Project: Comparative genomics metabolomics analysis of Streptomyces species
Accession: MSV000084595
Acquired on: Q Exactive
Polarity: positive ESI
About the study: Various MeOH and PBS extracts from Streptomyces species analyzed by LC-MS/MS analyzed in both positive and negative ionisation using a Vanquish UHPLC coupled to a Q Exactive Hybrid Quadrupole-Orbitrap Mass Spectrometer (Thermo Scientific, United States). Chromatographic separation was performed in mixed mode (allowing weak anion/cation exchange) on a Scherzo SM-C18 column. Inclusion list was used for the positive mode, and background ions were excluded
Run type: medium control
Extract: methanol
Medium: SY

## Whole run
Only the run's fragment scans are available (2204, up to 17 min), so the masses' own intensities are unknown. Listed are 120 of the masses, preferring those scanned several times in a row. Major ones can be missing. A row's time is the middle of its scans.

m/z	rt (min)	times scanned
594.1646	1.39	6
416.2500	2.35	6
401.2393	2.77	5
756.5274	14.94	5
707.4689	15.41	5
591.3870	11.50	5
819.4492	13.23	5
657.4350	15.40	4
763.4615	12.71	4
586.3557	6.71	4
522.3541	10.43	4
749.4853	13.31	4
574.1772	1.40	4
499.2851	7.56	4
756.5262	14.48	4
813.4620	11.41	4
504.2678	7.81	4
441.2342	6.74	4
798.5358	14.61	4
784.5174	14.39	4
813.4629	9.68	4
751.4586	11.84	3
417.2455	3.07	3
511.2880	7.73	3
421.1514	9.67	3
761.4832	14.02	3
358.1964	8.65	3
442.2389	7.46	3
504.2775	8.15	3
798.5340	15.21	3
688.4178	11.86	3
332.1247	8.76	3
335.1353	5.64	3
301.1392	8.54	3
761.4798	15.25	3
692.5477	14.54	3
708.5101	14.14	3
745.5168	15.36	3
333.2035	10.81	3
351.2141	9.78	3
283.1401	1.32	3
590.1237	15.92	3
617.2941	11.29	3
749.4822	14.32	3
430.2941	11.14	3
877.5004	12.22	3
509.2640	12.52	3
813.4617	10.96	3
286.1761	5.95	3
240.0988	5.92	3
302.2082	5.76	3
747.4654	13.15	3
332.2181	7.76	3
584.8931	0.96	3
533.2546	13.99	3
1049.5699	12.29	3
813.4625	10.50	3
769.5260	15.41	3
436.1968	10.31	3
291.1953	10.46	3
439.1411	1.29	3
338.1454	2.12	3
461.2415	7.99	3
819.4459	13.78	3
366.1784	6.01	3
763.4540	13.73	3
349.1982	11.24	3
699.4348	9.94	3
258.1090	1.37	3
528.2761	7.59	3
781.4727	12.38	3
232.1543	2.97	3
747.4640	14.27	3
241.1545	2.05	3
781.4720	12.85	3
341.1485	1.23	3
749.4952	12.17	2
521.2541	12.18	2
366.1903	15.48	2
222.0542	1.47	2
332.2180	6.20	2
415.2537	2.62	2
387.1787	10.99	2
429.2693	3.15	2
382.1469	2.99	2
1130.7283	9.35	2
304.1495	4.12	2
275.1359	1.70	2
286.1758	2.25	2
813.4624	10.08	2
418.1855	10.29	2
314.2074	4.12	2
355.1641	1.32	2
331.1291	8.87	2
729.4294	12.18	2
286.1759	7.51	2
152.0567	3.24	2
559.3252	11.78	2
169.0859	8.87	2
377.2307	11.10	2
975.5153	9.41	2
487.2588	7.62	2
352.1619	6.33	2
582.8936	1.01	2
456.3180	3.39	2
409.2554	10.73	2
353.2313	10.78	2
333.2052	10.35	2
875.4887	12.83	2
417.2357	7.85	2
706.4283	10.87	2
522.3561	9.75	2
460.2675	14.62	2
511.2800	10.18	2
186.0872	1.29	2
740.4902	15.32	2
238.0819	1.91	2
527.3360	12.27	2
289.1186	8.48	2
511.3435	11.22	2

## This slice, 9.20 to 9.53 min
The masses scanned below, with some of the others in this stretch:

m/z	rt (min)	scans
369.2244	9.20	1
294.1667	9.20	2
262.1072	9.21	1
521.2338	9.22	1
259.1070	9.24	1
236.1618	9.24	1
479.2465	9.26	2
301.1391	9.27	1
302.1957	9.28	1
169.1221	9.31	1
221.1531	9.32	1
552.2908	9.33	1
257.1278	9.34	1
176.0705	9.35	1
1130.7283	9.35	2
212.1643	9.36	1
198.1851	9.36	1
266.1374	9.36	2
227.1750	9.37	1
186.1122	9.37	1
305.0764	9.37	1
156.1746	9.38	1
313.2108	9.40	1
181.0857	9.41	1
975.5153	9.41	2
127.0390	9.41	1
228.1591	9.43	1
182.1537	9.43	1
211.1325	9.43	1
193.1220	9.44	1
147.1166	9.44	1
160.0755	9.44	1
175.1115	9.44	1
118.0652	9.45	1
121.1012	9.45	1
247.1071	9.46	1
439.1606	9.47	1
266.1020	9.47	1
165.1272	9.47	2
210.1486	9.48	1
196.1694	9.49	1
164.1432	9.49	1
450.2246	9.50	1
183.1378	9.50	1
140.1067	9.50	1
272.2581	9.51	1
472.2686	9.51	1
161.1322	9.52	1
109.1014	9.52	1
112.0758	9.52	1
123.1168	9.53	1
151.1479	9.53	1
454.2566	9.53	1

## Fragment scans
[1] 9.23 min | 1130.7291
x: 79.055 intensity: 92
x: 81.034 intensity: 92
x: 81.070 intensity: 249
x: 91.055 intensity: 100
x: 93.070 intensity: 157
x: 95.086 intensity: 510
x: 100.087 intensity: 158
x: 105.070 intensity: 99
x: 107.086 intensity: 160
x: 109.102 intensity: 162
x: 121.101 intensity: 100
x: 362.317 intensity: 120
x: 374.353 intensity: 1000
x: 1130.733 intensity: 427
C58H104N3O18+; most likely C58H103N3O18 as [M+H]+. No structure assigned. Class: Macrolides and analogues.
Peaks:
- 1130.733 = C58H104N3O18+ precursor
- 374.353 = C24H44N3+
- 362.317 = C22H40N3O+
- 121.101 = C9H13+
- 109.102 = C8H13+
- 107.086 = C8H11+
- 105.070 = C8H9+
- 100.087 = C4H10N3+
- 95.086 = C7H11+
- 93.070 = C7H9+
- 91.055 = C7H7+
- 81.070 = C6H9+
- 81.034 = C5H5O+
- 79.055 = C6H7+

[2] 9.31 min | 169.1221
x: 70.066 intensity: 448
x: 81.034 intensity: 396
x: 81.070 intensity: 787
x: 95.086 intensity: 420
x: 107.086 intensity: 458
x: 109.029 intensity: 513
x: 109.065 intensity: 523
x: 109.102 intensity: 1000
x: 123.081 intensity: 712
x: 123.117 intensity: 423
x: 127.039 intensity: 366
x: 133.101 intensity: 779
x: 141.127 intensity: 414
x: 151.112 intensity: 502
Mass differences fit H2O to 151.112, 2 H2O to 133.101, C2H6O to 123.081, C2H4O2 to 109.102. By mass alone: 151.112 C10H15O+, 141.127 C9H17O+, 123.117 C9H15+, 123.081 C8H11O+, 109.102 C8H13+, 109.065 C7H9O+, 107.086 C8H11+, 95.086 C7H11+, 81.070 C6H9+, 81.034 C5H5O+.

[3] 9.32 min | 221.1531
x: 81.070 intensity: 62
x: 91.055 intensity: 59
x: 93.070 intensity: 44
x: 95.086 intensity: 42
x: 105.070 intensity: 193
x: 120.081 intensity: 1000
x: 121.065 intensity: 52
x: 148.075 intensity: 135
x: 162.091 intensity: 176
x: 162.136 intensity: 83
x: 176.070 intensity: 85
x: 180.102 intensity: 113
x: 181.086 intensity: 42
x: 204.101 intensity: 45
By mass alone: 121.065 C8H9O+, 105.070 C8H9+, 91.055 C7H7+, 81.070 C6H9+.

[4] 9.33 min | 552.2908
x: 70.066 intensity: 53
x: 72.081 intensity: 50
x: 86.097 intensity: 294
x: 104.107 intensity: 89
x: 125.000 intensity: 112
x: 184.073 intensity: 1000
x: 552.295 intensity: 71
By mass alone: 104.107 C5H14NO+, 86.097 C5H12N+, 70.066 C4H8N+. Ranked ion formulas (unconfirmed): C30H43NNaO7+, score 0.11.

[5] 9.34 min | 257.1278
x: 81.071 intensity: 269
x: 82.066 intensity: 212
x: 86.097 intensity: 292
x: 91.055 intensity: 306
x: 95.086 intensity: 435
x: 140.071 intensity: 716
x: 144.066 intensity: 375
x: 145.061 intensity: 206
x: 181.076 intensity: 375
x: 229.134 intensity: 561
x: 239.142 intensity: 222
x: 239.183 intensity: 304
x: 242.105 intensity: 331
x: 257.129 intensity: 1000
Best ion formula, uncertain: C15H17N2O2+. A better scan would help confirm this.
Peaks:
- 257.129 = C15H17N2O2+ precursor
- 242.105 = C14H14N2O2+•
- 229.134 = C14H17N2O+ (CO lost)
- 181.076 = C12H9N2+ (C3H8O2 lost)
- 140.071 = C7H10NO2+
- 95.086 = C7H11+
- 91.055 = C7H7+
- 86.097 = C5H12N+
- 82.066 = C5H8N+
- 81.071 = C6H9+

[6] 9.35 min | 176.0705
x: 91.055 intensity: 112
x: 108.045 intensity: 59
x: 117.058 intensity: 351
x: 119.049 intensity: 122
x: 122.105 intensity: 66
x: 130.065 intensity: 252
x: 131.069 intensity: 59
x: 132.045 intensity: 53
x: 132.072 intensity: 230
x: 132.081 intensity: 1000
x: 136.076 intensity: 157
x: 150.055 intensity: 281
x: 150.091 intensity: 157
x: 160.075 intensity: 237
C10H10NO2+; most likely C10H9NO2 as [M+H]+. No structure assigned.
Peaks:
- 150.055 = C8H8NO2+ (C2H2 lost)
- 132.081 = C9H10N+ (CO2 lost)
- 132.045 = C8H6NO+ (C2H4O lost)
- 130.065 = C9H8N+ (CH2O2 lost)
- 119.049 = C8H7O+ (C2H3NO lost)
- 117.058 = C8H7N+•
- 108.045 = C6H6NO+ (C4H4O lost)
- 91.055 = C7H7+ (C3H3NO2 lost)

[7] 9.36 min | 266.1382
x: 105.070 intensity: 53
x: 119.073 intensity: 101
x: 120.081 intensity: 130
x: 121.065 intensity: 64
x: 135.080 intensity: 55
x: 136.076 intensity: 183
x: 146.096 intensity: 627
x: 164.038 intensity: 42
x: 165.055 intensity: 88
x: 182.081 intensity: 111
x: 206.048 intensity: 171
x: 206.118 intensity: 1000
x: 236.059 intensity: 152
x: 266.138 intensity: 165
The ion is C14H20NO4+. Class: Carboxylic acids and derivatives.
Peaks:
- 266.138 = C14H20NO4+ precursor
- 206.118 = C12H16NO2+ (C2H4O2 lost)
- 182.081 = C9H12NO3+ (C5H8O lost)
- 165.055 = C9H9O3+
- 146.096 = C10H12N+
- 136.076 = C8H10NO+
- 135.080 = C9H11O+
- 121.065 = C8H9O+
- 120.081 = C8H10N+
- 119.073 = C8H9N+•
- 105.070 = C8H9+

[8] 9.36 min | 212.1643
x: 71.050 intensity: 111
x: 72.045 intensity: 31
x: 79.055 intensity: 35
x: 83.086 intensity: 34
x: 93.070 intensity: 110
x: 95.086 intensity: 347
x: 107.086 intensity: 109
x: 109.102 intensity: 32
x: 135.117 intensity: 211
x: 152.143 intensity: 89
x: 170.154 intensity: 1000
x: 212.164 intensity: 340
The ion is C12H22NO2+.
Peaks:
- 212.164 = C12H22NO2+ precursor
- 170.154 = C10H20NO+ (C2H2O lost)
- 152.143 = C10H18N+ (C2H4O2 lost)
- 135.117 = C10H15+ (C2H7NO2 lost)
- 107.086 = C8H11+
- 95.086 = C7H11+
- 93.070 = C7H9+
- 71.050 = C4H7O+

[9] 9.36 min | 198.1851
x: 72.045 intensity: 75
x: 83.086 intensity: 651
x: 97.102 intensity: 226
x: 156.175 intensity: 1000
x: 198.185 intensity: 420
C12H24NO+; most likely C12H23NO as [M+H]+. No structure assigned.
Peaks:
- 198.185 = C12H24NO+ precursor
- 156.175 = C10H22N+ (C2H2O lost)
- 97.102 = C7H13+
- 83.086 = C6H11+
- 72.045 = C3H6NO+

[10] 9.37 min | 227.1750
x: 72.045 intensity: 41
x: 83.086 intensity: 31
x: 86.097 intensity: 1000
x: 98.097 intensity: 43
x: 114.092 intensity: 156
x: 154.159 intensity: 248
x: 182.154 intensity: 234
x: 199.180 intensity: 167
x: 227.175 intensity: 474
The ion is C12H23N2O2+. Class: Carboxylic acids and derivatives.
Peaks:
- 227.175 = C12H23N2O2+ precursor
- 199.180 = C11H23N2O+ (CO lost)
- 182.154 = C11H20NO+ (CH3NO lost)
- 154.159 = C10H20N+ (C2H3NO2 lost)
- 114.092 = C6H12NO+
- 98.097 = C6H12N+
- 86.097 = C5H12N+
- 72.045 = C3H6NO+

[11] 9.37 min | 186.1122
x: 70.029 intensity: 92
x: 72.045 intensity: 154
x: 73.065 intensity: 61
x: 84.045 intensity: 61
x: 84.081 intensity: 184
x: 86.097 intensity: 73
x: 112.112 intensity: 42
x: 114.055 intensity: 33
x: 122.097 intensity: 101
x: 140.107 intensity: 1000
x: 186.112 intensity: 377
C9H16NO3+; most likely C9H15NO3 as [M+H]+. No structure assigned. Class: Carboxylic acids and derivatives.
Peaks:
- 186.112 = C9H16NO3+ precursor
- 140.107 = C8H14NO+ (CH2O2 lost)
- 122.097 = C8H12N+ (CH2O2 + H2O lost)
- 112.112 = C7H14N+ (C2H2O3 lost)
- 86.097 = C5H12N+
- 84.081 = C5H10N+
- 84.045 = C4H6NO+
- 73.065 = C4H9O+
- 72.045 = C3H6NO+
- 70.029 = C3H4NO+

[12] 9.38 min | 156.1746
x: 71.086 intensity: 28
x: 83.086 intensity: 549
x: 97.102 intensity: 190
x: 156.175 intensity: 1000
The ion is C10H22N+.
Peaks:
- 156.175 = C10H22N+ precursor
- 97.102 = C7H13+ (C3H9N lost)
- 83.086 = C6H11+ (C4H11N lost)
- 71.086 = C5H11+ (C5H11N lost)

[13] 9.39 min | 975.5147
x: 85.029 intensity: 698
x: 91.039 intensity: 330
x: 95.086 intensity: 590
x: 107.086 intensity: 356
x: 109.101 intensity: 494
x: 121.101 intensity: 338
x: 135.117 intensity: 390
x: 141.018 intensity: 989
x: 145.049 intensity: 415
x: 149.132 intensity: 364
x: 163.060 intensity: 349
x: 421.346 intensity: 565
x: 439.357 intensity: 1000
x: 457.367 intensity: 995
C48H79O20+; most likely C48H78O20 as [M+H]+. No structure assigned.
Peaks:
- 457.367 = C30H49O3+
- 439.357 = C30H47O2+
- 421.346 = C30H45O+
- 163.060 = C6H11O5+
- 149.132 = C11H17+
- 145.049 = C6H9O4+
- 141.018 = C6H5O4+
- 135.117 = C10H15+
- 121.101 = C9H13+
- 109.101 = C8H13+
- 107.086 = C8H11+
- 95.086 = C7H11+
- 91.039 = C3H7O3+
- 85.029 = C4H5O2+

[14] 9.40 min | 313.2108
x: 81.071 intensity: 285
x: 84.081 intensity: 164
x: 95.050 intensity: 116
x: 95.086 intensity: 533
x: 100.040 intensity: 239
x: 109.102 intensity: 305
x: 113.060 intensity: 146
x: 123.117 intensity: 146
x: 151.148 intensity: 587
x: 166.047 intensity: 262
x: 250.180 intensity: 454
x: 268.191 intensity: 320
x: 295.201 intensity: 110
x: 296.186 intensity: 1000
The ion is C16H29N2O4+.
Peaks:
- 296.186 = C16H26NO4+ (NH3 lost)
- 268.191 = C15H26NO3+ (CH3NO lost)
- 250.180 = C15H24NO2+ (CH5NO2 lost)
- 151.148 = C11H19+
- 123.117 = C9H15+
- 113.060 = C6H9O2+
- 109.102 = C8H13+
- 100.040 = C4H6NO2+
- 95.086 = C7H11+
- 95.050 = C6H7O+
- 84.081 = C5H10N+
- 81.071 = C6H9+

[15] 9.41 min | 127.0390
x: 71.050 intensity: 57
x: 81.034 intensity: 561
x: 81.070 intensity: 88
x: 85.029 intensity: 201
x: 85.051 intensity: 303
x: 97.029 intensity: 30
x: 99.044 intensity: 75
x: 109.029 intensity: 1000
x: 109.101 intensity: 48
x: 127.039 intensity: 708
The ion is C6H7O3+. Class: Phenols.
Peaks:
- 127.039 = C6H7O3+ precursor
- 109.029 = C6H5O2+ (H2O lost)
- 99.044 = C5H7O2+ (CO lost)
- 85.029 = C4H5O2+ (C2H2O lost)
- 81.034 = C5H5O+ (CH2O2 lost)
- 71.050 = C4H7O+ (C2O2 lost)

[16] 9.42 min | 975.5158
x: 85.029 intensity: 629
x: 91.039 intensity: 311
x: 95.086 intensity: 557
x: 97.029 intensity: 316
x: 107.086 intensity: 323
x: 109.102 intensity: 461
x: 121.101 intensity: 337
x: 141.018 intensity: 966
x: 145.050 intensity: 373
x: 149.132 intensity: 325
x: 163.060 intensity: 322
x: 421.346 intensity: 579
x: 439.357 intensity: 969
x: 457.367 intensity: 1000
C48H79O20+; most likely C48H78O20 as [M+H]+. No structure assigned.
Peaks:
- 457.367 = C30H49O3+
- 439.357 = C30H47O2+
- 421.346 = C30H45O+
- 163.060 = C6H11O5+
- 149.132 = C11H17+
- 145.050 = C6H9O4+
- 141.018 = C6H5O4+
- 121.101 = C9H13+
- 109.102 = C8H13+
- 107.086 = C8H11+
- 97.029 = C5H5O2+
- 95.086 = C7H11+
- 91.039 = C3H7O3+
- 85.029 = C4H5O2+

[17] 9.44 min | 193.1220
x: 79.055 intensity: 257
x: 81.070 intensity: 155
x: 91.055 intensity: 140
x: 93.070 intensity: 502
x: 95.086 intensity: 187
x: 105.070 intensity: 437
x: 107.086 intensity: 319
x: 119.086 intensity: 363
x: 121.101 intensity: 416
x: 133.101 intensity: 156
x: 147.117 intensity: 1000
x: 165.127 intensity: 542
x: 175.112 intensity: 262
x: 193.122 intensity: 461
The ion is C12H17O2+.
Peaks:
- 193.122 = C12H17O2+ precursor
- 175.112 = C12H15O+ (H2O lost)
- 165.127 = C11H17O+ (CO lost)
- 147.117 = C11H15+ (CH2O2 lost)
- 133.101 = C10H13+ (C2H4O2 lost)
- 121.101 = C9H13+ (C3H4O2 lost)
- 119.086 = C9H11+ (C3H6O2 lost)
- 107.086 = C8H11+ (C4H6O2 lost)
- 105.070 = C8H9+ (C4H8O2 lost)
- 95.086 = C7H11+ (C5H6O2 lost)
- 93.070 = C7H9+
- 91.055 = C7H7+
- 81.070 = C6H9+
- 79.055 = C6H7+

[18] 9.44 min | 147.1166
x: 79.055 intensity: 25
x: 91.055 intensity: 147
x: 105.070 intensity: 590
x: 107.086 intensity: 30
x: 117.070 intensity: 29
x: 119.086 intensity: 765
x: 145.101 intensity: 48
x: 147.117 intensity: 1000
The ion is C11H15+.
Peaks:
- 147.117 = C11H15+ precursor
- 119.086 = C9H11+ (C2H4 lost)
- 105.070 = C8H9+ (C3H6 lost)
- 91.055 = C7H7+ (C4H8 lost)

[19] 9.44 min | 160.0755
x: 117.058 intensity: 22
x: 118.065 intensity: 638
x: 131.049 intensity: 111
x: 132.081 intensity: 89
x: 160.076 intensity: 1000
The ion is C10H10NO+. Class: Indoles and derivatives.
Peaks:
- 160.076 = C10H10NO+ precursor
- 132.081 = C9H10N+ (CO lost)
- 131.049 = C9H7O+ (CH3N lost)
- 118.065 = C8H8N+ (C2H2O lost)

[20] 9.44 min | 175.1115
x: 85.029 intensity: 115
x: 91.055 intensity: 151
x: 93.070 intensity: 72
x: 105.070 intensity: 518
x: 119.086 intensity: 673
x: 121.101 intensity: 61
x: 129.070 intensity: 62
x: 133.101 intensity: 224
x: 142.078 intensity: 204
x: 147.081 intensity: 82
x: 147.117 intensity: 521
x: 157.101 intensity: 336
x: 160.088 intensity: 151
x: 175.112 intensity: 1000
The ion is C12H15O+.
Peaks:
- 175.112 = C12H15O+ precursor
- 160.088 = C11H12O+•
- 157.101 = C12H13+ (H2O lost)
- 147.117 = C11H15+ (CO lost)
- 147.081 = C10H11O+ (C2H4 lost)
- 142.078 = C11H10+•
- 133.101 = C10H13+ (C2H2O lost)
- 129.070 = C10H9+ (C2H6O lost)
- 121.101 = C9H13+ (C3H2O lost)
- 119.086 = C9H11+ (C3H4O lost)
- 105.070 = C8H9+ (C4H6O lost)
- 93.070 = C7H9+ (C5H6O lost)
- 91.055 = C7H7+ (C5H8O lost)

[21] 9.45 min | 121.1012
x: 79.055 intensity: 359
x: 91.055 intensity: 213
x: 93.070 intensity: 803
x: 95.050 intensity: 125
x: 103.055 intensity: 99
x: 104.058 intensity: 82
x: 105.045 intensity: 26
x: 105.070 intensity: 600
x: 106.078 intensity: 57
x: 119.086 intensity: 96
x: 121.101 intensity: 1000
The ion is C9H13+.
Peaks:
- 121.101 = C9H13+ precursor
- 105.070 = C8H9+ (CH4 lost)
- 93.070 = C7H9+ (C2H4 lost)
- 91.055 = C7H7+ (C2H6 lost)
- 79.055 = C6H7+ (C3H6 lost)

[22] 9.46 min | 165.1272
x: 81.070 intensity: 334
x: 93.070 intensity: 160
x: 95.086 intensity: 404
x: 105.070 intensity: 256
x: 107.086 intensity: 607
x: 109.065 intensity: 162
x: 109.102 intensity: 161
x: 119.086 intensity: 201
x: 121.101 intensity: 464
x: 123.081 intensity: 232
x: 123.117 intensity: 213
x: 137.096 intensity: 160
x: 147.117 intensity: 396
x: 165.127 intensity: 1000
The ion is C11H17O+. Class: Organooxygen compounds.
Peaks:
- 165.127 = C11H17O+ precursor
- 147.117 = C11H15+ (H2O lost)
- 137.096 = C9H13O+ (C2H4 lost)
- 123.117 = C9H15+ (C2H2O lost)
- 123.081 = C8H11O+ (C3H6 lost)
- 121.101 = C9H13+ (C2H4O lost)
- 119.086 = C9H11+ (C2H6O lost)
- 109.102 = C8H13+ (C3H4O lost)
- 109.065 = C7H9O+ (C4H8 lost)
- 107.086 = C8H11+ (C3H6O lost)
- 105.070 = C8H9+ (C3H8O lost)
- 95.086 = C7H11+ (C4H6O lost)
- 93.070 = C7H9+ (C4H8O lost)
- 81.070 = C6H9+ (C5H8O lost)

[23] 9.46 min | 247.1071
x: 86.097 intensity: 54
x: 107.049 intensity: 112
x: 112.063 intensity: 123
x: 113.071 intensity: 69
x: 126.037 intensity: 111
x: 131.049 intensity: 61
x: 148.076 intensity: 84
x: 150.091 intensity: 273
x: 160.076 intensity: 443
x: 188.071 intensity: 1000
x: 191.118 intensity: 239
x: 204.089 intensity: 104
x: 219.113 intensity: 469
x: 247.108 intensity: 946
The ion is C13H15N2O3+.
Peaks:
- 247.108 = C13H15N2O3+ precursor
- 219.113 = C12H15N2O2+ (CO lost)
- 204.089 = C11H12N2O2+•
- 191.118 = C11H15N2O+ (C2O2 lost)
- 188.071 = C11H10NO2+ (C2H5NO lost)
- 160.076 = C10H10NO+ (C3H5NO2 lost)
- 150.091 = C9H12NO+ (C4H3NO2 lost)
- 148.076 = C9H10NO+ (C4H5NO2 lost)
- 131.049 = C9H7O+
- 113.071 = C5H9N2O+
- 107.049 = C7H7O+

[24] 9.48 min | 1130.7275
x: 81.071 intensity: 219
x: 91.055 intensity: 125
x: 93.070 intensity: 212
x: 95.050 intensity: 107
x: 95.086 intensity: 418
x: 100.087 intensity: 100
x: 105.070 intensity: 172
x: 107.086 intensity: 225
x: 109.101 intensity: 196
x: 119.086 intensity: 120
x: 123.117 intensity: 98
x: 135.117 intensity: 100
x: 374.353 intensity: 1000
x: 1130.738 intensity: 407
C58H104N3O18+; most likely C58H103N3O18 as [M+H]+. No structure assigned.
Peaks:
- 1130.738 = C58H104N3O18+ precursor
- 374.353 = C24H44N3+
- 135.117 = C10H15+
- 123.117 = C9H15+
- 119.086 = C9H11+
- 109.101 = C8H13+
- 107.086 = C8H11+
- 105.070 = C8H9+
- 100.087 = C4H10N3+
- 95.086 = C7H11+
- 95.050 = C6H7O+
- 93.070 = C7H9+
- 91.055 = C7H7+
- 81.071 = C6H9+

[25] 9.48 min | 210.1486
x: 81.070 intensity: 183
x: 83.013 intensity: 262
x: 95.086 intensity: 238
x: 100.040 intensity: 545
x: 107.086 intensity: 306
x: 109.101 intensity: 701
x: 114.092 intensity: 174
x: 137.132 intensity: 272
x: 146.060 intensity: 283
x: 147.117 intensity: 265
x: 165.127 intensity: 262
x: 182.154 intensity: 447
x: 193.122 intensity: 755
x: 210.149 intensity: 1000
The ion is C12H20NO2+.
Peaks:
- 210.149 = C12H20NO2+ precursor
- 193.122 = C12H17O2+ (NH3 lost)
- 182.154 = C11H20NO+ (CO lost)
- 165.127 = C11H17O+ (CH3NO lost)
- 147.117 = C11H15+ (CH5NO2 lost)
- 137.132 = C10H17+ (C2H3NO2 lost)
- 114.092 = C6H12NO+ (C6H8O lost)
- 109.101 = C8H13+
- 107.086 = C8H11+
- 100.040 = C4H6NO2+
- 95.086 = C7H11+
- 83.013 = C4H3O2+
- 81.070 = C6H9+

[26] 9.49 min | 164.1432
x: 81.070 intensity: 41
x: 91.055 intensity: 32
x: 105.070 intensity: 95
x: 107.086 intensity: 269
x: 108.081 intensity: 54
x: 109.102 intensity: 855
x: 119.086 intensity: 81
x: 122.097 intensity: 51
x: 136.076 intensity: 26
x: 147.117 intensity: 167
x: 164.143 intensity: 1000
The ion is C11H18N+.
Peaks:
- 164.143 = C11H18N+ precursor
- 147.117 = C11H15+ (NH3 lost)
- 122.097 = C8H12N+ (C3H6 lost)
- 119.086 = C9H11+ (C2H7N lost)
- 109.102 = C8H13+ (C3H5N lost)
- 108.081 = C7H10N+ (C4H8 lost)
- 107.086 = C8H11+ (C3H7N lost)
- 105.070 = C8H9+ (C3H9N lost)
- 81.070 = C6H9+ (C5H9N lost)

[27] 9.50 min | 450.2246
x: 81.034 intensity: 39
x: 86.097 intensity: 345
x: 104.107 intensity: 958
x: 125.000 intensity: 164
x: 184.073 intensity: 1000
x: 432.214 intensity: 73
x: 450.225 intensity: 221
Ranked ion formulas (unconfirmed): C20H37NO8P+, score 0.84; C25H33NNaO5+, score 0.09. If right, neutral C20H36NO8P, [M+H]+. Under C20H37NO8P+: peaks explained: 432.214 C20H35NO7P+, 184.073 C5H15NO4P+, 125.000 C2H6O4P+, 104.107 C5H14NO+, 86.097 C5H12N+.

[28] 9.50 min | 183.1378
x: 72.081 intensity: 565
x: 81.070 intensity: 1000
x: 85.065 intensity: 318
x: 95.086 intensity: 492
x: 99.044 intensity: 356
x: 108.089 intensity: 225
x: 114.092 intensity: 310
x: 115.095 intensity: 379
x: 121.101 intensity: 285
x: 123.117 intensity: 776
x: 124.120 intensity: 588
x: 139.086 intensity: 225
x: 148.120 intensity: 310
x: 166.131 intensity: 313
C11H19O2+; most likely C11H18O2 as [M+H]+. No structure assigned.
Peaks:
- 123.117 = C9H15+ (C2H4O2 lost)
- 121.101 = C9H13+ (C2H6O2 lost)
- 99.044 = C5H7O2+ (C6H12 lost)
- 95.086 = C7H11+ (C4H8O2 lost)
- 85.065 = C5H9O+ (C6H10O lost)
- 81.070 = C6H9+

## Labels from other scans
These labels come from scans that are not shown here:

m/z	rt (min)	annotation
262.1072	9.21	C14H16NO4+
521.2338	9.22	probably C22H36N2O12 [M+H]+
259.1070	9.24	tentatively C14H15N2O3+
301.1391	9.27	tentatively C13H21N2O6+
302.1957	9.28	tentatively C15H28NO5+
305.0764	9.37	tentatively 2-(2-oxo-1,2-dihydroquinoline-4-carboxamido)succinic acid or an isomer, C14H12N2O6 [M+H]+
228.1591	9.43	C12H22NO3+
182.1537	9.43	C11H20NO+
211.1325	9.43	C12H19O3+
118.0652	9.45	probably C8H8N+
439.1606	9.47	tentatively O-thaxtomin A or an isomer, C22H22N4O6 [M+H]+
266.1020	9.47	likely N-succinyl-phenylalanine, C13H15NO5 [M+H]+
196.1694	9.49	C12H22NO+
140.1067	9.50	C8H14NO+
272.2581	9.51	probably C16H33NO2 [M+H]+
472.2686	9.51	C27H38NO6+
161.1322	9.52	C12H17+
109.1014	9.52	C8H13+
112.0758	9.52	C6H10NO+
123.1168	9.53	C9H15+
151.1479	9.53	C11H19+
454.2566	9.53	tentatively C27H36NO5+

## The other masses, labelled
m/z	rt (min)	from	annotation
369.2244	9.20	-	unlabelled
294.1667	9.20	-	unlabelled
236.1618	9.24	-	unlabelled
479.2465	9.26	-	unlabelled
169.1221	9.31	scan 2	unlabelled
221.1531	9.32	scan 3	unlabelled
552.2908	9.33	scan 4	unlabelled
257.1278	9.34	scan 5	tentatively C15H17N2O2+
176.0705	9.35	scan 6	probably C10H9NO2 [M+H]+
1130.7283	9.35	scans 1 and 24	probably C58H103N3O18 [M+H]+
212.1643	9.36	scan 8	C12H22NO2+
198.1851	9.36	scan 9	probably C12H23NO [M+H]+
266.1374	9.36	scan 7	C14H20NO4+
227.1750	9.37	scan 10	C12H23N2O2+
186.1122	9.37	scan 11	probably C9H15NO3 [M+H]+
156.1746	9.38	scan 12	C10H22N+
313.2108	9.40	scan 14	C16H29N2O4+
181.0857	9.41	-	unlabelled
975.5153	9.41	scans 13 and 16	probably C48H78O20 [M+H]+
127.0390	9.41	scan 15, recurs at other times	C6H7O3+ (perhaps background, or a peak's tail)
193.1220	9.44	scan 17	C12H17O2+
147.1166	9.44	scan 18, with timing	probably [M+H-2H2O]+ of the molecule that gives 183.1378 (C11H18O2)
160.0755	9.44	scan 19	C10H10NO+
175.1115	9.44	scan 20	C12H15O+
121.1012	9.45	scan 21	C9H13+
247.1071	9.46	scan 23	C13H15N2O3+
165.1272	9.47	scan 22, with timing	probably [M+H-H2O]+ of the molecule that gives 183.1378 (C11H18O2)
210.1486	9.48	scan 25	C12H20NO2+
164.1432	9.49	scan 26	C11H18N+
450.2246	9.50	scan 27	unlabelled
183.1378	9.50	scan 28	probably C11H18O2 [M+H]+

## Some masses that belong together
- At 9.50 min, 3 masses probably come from one molecule, C11H18O2: 183.1378 [M+H]+, 165.1272 [M+H-H2O]+ and 147.1166 [M+H-2H2O]+.